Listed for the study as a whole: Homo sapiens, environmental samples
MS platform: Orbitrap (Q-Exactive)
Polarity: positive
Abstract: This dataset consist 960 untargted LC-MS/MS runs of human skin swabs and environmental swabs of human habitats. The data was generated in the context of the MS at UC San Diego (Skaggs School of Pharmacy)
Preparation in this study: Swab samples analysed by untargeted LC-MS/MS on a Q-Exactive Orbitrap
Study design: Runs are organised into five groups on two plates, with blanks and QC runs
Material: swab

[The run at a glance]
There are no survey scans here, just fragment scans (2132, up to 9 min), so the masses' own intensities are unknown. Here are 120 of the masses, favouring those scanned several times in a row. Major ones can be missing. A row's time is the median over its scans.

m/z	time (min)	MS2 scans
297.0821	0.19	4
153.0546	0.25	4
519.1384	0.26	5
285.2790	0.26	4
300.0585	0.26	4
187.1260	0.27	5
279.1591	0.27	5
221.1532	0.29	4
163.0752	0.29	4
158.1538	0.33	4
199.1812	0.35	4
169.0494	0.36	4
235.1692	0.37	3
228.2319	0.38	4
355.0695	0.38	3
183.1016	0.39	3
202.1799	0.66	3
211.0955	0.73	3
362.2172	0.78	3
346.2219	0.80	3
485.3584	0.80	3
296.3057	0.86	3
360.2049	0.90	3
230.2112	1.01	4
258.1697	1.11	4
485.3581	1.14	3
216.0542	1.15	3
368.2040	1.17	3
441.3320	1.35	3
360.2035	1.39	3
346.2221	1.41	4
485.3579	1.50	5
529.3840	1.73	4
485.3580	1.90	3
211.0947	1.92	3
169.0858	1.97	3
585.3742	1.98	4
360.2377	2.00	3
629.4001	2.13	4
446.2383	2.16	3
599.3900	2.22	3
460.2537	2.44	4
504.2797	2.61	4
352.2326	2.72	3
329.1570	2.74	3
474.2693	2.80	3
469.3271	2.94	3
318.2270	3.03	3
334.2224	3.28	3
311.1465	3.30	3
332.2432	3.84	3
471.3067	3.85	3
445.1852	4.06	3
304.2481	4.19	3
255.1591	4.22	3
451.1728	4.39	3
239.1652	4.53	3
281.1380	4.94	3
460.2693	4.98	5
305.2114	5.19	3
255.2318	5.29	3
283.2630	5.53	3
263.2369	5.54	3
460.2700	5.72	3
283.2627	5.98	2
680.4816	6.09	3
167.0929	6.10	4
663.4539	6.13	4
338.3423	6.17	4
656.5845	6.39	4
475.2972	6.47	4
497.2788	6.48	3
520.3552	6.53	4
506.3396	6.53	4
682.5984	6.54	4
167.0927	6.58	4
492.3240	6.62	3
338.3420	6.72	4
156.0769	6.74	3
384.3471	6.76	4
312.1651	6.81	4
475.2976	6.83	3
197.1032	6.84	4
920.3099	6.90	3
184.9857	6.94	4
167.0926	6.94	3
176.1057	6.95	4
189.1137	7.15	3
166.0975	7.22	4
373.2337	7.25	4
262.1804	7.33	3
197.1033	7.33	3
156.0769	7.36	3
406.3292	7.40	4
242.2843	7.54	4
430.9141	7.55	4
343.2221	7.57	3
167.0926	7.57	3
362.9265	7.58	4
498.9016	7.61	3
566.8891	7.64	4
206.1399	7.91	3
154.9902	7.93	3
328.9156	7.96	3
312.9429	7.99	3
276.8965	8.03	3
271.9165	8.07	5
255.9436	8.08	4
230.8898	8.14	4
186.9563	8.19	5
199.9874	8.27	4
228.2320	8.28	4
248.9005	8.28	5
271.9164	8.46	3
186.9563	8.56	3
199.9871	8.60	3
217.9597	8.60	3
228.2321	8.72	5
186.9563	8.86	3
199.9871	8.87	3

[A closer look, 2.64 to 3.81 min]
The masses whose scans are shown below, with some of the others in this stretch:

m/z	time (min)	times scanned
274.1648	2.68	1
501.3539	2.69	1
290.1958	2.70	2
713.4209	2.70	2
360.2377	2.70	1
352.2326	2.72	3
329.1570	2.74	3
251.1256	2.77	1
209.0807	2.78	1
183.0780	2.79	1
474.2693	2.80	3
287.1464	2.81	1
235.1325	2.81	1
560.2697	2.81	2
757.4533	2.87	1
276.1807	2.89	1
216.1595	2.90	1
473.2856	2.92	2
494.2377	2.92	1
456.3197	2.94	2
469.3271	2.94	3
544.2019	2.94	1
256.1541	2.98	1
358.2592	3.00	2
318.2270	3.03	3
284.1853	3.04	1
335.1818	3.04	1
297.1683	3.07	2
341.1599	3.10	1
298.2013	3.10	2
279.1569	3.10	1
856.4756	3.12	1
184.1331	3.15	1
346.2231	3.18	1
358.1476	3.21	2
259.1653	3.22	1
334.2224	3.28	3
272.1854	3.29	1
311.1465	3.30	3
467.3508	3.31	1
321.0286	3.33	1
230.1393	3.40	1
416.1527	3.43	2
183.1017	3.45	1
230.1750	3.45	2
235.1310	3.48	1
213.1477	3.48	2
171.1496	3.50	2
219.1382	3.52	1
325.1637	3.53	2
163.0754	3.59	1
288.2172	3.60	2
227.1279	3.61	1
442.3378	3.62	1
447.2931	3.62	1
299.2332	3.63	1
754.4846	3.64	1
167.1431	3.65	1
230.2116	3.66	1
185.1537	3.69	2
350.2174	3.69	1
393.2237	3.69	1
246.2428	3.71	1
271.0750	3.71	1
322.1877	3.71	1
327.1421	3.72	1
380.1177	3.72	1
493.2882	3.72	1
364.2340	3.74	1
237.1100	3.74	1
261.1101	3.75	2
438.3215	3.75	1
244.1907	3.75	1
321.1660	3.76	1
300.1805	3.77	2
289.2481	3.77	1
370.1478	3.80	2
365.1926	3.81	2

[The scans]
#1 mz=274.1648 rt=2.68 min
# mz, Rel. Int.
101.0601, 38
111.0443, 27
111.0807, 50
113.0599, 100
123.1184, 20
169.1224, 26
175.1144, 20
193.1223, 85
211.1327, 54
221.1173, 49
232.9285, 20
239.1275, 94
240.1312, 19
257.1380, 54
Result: The ion is C13H24NO5+.
Annotated peaks:
- 101.0601 C5H9O2+
- 111.0443 C6H7O2+
- 111.0807 C7H11O+
- 113.0599 C6H9O2+
- 169.1224 C10H17O2+
- 193.1223 C12H17O2+
- 211.1327 C12H19O3+ (CH5NO2 lost)
- 221.1173 C13H17O3+ (2 H2O + NH3 lost)
- 239.1275 C13H19O4+ (H2O + NH3 lost)
- 257.1380 C13H21O5+ (NH3 lost)

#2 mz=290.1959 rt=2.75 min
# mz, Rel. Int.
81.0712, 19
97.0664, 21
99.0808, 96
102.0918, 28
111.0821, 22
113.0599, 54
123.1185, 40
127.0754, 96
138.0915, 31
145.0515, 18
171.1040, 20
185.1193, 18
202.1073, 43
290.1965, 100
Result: The ion is C14H28NO5+. Another ion of the same compound would help confirm this.
Annotated peaks:
- 99.0808 C6H11O+
- 102.0918 C5H12NO+
- 113.0599 C6H9O2+
- 127.0754 C7H11O2+
- 138.0915 C8H12NO+
- 171.1040 C12H13N+•
- 202.1073 C9H16NO4+ (C5H12O lost)
- 290.1965 precursor

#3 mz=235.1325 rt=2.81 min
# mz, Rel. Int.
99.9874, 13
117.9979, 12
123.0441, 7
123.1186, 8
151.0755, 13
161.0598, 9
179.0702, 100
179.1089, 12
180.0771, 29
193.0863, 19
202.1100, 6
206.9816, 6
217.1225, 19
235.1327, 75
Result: Best ion formula, uncertain: C14H19O3+.
Annotated peaks:
- 123.0441 C7H7O2+
- 151.0755 C9H11O2+ (C5H8O lost)
- 161.0598 C10H9O2+ (C4H10O lost)
- 179.0702 C10H11O3+ (C4H8 lost)
- 193.0863 C11H13O3+ (C3H6 lost)
- 217.1225 C14H17O2+ (H2O lost)
- 235.1327 precursor

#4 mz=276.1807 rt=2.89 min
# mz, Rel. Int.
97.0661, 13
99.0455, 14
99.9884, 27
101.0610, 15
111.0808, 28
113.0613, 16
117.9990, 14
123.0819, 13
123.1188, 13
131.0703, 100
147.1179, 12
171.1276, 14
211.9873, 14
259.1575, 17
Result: Best ion formula, uncertain: C13H26NO5+. Another ion of the same compound would help confirm this.

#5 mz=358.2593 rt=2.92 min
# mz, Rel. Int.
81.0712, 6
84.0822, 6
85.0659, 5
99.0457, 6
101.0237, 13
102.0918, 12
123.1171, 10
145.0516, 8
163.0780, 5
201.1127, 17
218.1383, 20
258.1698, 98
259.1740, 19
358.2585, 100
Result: C19H36NO5+; most likely C19H35NO5 as [M+H]+. No structure assigned.
Annotated peaks:
- 85.0659 C5H9O+
- 101.0237 C4H5O3+
- 102.0918 C5H12NO+
- 201.1127 C10H17O4+
- 218.1383 C10H20NO4+
- 258.1698 C13H24NO4+
- 358.2585 precursor
Possible structures for C19H35NO5 [M+H]+ (probability):
- CCCCOC(=O)CCC(=O)OCCN1C(C)(C)CC(O)CC1(C)C (in silico) 0.20
- CC(C)COC(=O)CCC(=O)OCCN1C(C)(C)CC(O)CC1(C)C (in silico) 0.03
- other 0.77

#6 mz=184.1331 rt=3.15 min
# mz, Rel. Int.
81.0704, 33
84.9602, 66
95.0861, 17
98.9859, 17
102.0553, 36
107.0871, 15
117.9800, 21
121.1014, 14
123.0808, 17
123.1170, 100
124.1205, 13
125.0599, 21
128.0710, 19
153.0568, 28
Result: The ion is C10H18NO2+.

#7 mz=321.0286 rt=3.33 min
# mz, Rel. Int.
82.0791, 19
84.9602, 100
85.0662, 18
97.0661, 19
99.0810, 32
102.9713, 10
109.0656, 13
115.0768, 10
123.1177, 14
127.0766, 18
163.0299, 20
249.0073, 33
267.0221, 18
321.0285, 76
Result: Small ions: 109.0656 C7H9O+, 99.0810 C6H11O+. No formula scored well. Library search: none.

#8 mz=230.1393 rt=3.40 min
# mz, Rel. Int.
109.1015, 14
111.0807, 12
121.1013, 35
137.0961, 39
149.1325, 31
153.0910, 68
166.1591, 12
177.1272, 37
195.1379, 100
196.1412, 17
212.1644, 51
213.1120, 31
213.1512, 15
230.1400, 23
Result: Best ion formula, uncertain: C11H20NO4+. Another ion of the same compound would help confirm this.

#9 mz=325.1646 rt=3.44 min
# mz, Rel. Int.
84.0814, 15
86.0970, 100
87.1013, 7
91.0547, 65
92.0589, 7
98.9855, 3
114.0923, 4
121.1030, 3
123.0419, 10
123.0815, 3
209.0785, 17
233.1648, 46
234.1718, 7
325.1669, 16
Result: Small ions: 91.0547 C7H7+, 86.0970 C5H12N+, 84.0814 C5H10N+. No formula scored well. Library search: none.

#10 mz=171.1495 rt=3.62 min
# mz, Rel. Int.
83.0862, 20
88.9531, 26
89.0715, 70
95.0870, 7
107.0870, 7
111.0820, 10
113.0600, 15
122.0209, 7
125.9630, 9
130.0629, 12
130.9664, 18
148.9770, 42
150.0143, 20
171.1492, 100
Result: C9H19N2O+; most likely C9H18N2O as [M+H]+. No structure assigned.

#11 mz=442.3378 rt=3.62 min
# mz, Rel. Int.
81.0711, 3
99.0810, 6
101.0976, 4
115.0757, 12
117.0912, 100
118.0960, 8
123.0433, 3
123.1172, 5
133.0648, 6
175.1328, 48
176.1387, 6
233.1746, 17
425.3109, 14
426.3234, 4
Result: [M+NH4]+ of C21H44O8, probably PPG (7), CC(O)COC(C)COC(C)COC(C)COC(C)COC(C)COC(C)CO.
Annotated peaks:
- 99.0810 C6H11O+
- 115.0757 C6H11O2+
- 117.0912 C6H13O2+
- 133.0648 C9H9O+
- 175.1328 C9H19O3+
- 233.1746 C12H25O4+
- 425.3109 C21H45O8+ (NH3 lost)
Possible structures for C21H44O8 [M+NH4]+ (probability):
- PPG (7), CC(O)COC(C)COC(C)COC(C)COC(C)COC(C)COC(C)CO 0.74
- CC(O)COCC(C)OCC(C)OCC(C)OCC(C)OCC(C)OCC(C)O 0.04
- other 0.22

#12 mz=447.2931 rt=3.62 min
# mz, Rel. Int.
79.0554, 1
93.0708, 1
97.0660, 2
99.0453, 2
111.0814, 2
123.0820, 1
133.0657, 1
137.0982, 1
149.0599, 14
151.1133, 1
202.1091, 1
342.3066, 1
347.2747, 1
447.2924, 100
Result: Appears at about the same time as scan 11, and together they fit one molecule, C21H44O8, as [M+NH4]+ there and [M+Na]+ here. That would make the ion C21H44NaO8+.
Annotated peaks:
- 79.0554 C6H7+
- 93.0708 C7H9+
- 97.0660 C6H9O+
- 99.0453 C5H7O2+
- 111.0814 C7H11O+
- 133.0657 C9H9O+
- 149.0599 C9H9O2+
- 447.2924 precursor

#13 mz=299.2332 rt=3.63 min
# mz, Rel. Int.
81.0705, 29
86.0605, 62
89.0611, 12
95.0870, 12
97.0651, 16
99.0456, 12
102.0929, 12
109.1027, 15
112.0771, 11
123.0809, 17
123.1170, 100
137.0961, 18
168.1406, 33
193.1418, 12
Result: Best ion formula, uncertain: C16H31N2O3+. Another ion of the same compound would help confirm this.
Annotated peaks:
- 81.0705 C6H9+
- 86.0605 C4H8NO+
- 97.0651 C6H9O+
- 123.0809 C8H11O+
- 137.0961 C9H13O+

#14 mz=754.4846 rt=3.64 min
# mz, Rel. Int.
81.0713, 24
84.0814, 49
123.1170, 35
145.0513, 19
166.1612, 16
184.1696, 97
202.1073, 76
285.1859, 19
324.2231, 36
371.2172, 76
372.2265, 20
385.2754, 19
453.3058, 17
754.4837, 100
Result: Small ions: 84.0814 C5H10N+. No formula scored well. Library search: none.

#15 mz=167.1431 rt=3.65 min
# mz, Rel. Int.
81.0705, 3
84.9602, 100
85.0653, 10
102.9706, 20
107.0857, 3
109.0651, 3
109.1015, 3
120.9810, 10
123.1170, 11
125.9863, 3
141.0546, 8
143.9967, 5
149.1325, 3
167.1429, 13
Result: The ion is C11H19O+. Much of the strong signal is not assigned to this ion.

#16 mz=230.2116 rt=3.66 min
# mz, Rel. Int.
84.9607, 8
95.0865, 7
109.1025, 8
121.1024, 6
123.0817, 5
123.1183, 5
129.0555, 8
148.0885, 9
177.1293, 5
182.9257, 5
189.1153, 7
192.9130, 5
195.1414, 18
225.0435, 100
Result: Best ion formula, uncertain: C13H28NO2+. Much of the strong signal is not assigned to this ion.

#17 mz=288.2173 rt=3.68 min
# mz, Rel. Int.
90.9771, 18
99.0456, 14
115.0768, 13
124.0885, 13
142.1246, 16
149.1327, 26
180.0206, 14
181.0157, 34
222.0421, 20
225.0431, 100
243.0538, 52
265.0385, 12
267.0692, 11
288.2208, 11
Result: Best ion formula, uncertain: C15H30NO4+. This scan alone may not settle the call. Much of the strong signal is not assigned to this ion.

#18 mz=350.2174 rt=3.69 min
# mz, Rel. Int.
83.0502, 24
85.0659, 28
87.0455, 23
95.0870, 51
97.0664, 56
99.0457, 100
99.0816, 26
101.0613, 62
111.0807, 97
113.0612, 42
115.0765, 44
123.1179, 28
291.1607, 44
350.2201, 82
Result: Best ion formula, uncertain: C16H32NO7+. This spectrum alone may not be enough to confirm it.

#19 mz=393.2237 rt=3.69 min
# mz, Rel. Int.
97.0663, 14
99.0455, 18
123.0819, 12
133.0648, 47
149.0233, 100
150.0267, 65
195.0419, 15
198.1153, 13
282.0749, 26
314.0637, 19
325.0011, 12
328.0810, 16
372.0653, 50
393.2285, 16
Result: Best ion formula, uncertain: C20H34NaO6+. This scan alone may not settle the call.

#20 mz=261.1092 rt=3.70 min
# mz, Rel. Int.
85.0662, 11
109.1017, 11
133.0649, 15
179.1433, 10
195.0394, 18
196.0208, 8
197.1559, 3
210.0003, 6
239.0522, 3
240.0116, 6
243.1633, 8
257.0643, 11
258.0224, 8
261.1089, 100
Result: Best ion formula, uncertain: C13H18NaO4+. This scan alone may not settle the call.

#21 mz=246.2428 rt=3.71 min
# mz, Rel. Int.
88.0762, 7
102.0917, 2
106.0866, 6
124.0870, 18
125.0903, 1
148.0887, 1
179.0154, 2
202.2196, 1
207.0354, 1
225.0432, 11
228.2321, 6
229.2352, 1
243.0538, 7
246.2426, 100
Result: The ion is C14H32NO2+. This scan alone may not settle the call.

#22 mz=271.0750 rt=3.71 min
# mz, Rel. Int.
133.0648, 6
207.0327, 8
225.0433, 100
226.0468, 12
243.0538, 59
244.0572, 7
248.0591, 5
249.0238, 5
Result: Likely siloxane background ion.

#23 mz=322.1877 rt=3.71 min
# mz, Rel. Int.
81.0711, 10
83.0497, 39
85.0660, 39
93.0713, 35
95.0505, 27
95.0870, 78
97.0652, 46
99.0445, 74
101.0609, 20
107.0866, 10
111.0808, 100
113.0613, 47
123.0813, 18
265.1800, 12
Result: Small ions: 111.0808 C7H11O+, 99.0445 C5H7O2+, 97.0652 C6H9O+, 83.0497 C5H7O+. No formula scored well. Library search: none.

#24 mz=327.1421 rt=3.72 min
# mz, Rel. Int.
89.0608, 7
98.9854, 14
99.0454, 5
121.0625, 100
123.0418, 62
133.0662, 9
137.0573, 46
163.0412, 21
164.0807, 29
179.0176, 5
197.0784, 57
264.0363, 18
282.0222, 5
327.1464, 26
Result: Best ion formula, uncertain: C14H24NaO7+. This spectrum alone may not be enough to confirm it.
Annotated peaks:
- 89.0608 C4H9O2+
- 121.0625 C6H10NaO+
- 123.0418 C5H8NaO2+
- 137.0573 C6H10NaO2+
- 197.0784 C8H14NaO4+

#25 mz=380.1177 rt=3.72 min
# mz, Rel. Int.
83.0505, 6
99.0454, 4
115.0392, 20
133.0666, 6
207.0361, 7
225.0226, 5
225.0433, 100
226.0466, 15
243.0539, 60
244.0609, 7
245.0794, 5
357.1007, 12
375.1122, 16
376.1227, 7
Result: Likely siloxane background ion.

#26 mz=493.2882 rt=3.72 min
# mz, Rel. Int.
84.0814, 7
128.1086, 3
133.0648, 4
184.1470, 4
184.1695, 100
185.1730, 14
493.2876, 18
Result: Best ion formula, uncertain: C24H42N2NaO7+. This scan alone may not settle the call.
Annotated peaks:
- 84.0814 C5H10N+
- 133.0648 C9H9O+
- 184.1695 C11H22NO+
- 493.2876 precursor

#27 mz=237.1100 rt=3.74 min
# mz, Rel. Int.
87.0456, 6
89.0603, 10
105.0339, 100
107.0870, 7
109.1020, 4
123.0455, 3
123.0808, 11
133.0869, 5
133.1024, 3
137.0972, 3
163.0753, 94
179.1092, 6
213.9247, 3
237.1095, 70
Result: C11H18NaO4+; most likely C11H18O4 as [M+Na]+. No structure assigned. Another ion of the same compound would help confirm this.
Annotated peaks:
- 89.0603 C4H9O2+
- 105.0339 C7H5O+
- 109.1020 C8H13+
- 123.0808 C8H11O+
- 133.0869 C6H13O3+
- 163.0753 C10H11O2+
- 237.1095 precursor

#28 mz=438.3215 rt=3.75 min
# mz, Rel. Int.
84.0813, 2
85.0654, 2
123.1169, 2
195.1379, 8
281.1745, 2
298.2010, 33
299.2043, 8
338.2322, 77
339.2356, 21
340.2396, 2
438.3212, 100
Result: Best ion formula, uncertain: C25H44NO5+. Another ion of the same compound would help confirm this.
Annotated peaks:
- 195.1379 C12H19O2+
- 298.2010 C16H28NO4+
- 338.2322 C19H32NO4+
- 438.3212 precursor

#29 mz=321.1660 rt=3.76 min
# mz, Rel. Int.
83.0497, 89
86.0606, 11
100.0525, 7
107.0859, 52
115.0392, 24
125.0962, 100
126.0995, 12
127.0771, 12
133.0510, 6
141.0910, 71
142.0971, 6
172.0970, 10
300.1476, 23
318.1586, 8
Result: C13H25N2O7+; most likely C13H21NO7 as [M+NH4]+. No structure assigned. Another ion of the same compound would help confirm this.
Annotated peaks:
- 83.0497 C5H7O+
- 86.0606 C4H8NO+
- 107.0859 C8H11+
- 115.0392 C5H7O3+
- 125.0962 C8H13O+
- 141.0910 C8H13O2+
- 172.0970 C8H14NO3+

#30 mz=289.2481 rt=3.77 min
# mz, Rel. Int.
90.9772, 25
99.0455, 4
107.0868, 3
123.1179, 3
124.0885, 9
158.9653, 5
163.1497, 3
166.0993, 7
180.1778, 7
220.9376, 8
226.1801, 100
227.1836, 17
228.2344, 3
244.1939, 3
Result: Candidate ion formulas, none certain: C15H33N2O3+ 0.10. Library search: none.

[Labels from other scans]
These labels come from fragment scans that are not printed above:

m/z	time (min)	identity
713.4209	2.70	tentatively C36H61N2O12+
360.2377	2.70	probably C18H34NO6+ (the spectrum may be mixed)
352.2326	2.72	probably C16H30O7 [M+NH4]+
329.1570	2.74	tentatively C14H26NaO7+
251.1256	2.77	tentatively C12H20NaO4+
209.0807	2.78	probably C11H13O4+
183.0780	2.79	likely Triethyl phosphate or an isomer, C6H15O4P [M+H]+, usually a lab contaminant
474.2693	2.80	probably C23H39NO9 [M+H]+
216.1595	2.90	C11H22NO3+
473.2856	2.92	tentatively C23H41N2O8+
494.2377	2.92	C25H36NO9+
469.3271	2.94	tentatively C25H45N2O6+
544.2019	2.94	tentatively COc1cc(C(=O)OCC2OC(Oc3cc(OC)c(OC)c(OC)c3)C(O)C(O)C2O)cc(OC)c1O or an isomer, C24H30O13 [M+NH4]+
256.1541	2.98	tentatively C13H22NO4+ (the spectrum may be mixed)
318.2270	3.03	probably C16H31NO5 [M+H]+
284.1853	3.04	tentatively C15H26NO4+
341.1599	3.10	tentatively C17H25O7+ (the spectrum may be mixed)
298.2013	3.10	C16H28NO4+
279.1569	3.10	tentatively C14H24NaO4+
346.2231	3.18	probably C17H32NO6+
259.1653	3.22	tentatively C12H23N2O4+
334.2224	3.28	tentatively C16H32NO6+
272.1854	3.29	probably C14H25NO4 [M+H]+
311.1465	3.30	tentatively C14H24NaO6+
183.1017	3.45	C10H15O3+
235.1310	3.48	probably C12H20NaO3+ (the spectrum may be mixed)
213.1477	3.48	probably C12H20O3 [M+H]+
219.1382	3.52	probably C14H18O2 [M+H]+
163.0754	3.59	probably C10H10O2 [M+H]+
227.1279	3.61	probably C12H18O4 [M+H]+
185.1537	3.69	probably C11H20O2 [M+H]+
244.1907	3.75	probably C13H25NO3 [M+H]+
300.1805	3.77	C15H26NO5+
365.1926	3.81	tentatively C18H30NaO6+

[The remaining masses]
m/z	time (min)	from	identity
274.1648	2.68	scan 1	C13H24NO5+
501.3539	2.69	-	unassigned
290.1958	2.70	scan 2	probably C14H28NO5+
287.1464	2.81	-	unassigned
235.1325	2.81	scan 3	tentatively C14H19O3+
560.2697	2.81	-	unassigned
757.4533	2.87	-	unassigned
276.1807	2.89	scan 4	tentatively C13H26NO5+
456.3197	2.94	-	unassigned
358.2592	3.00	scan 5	probably C19H35NO5 [M+H]+
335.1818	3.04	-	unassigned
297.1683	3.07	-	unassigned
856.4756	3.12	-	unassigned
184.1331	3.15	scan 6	probably C10H18NO2+
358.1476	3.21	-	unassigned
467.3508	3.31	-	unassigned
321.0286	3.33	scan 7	unassigned
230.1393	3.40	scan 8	tentatively C11H20NO4+
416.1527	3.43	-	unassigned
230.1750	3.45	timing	probably [M+NH4]+ of the molecule that gives 213.1477 (C12H20O3)
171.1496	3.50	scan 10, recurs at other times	probably C9H18N2O [M+H]+ (perhaps background, or a peak's tail)
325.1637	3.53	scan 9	unassigned
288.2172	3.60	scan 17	tentatively C15H30NO4+ (the spectrum may be mixed)
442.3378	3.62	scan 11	likely PPG (7), C21H44O8 [M+NH4]+, usually a lab contaminant
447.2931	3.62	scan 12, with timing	probably [M+Na]+ of the molecule that gives 442.3378 (likely PPG (7)), usually a lab contaminant
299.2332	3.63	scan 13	tentatively C16H31N2O3+
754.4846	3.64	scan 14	unassigned
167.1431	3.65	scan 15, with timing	probably [M+H-H2O]+ of the molecule that gives 185.1537 (C11H20O2)
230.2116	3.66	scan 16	tentatively C13H28NO2+ (the spectrum may be mixed)
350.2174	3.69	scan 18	tentatively C16H32NO7+
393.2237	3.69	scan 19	tentatively C20H34NaO6+
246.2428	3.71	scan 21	probably C14H32NO2+
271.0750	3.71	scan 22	probably a siloxane background ion
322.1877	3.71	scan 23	unassigned
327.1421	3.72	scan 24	tentatively C14H24NaO7+
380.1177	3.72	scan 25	probably a siloxane background ion
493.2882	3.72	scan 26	tentatively C24H42N2NaO7+
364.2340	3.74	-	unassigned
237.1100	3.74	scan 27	probably C11H18O4 [M+Na]+
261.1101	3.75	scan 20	tentatively C13H18NaO4+
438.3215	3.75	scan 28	tentatively C25H44NO5+
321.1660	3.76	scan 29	probably C13H21NO7 [M+NH4]+
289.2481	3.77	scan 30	unassigned
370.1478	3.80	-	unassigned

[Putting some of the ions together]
- At 3.48 min, 2 masses probably come from one molecule, C12H20O3: 213.1477 [M+H]+ and 230.1750 [M+NH4]+.
- At 3.62 min, 2 masses probably come from one molecule, likely PPG (7) (C21H44O8), usually a lab contaminant: 442.3378 [M+NH4]+ and 447.2931 [M+Na]+.
- At 3.69 min, 2 masses probably come from one molecule, C11H20O2: 185.1537 [M+H]+ and 167.1431 [M+H-H2O]+.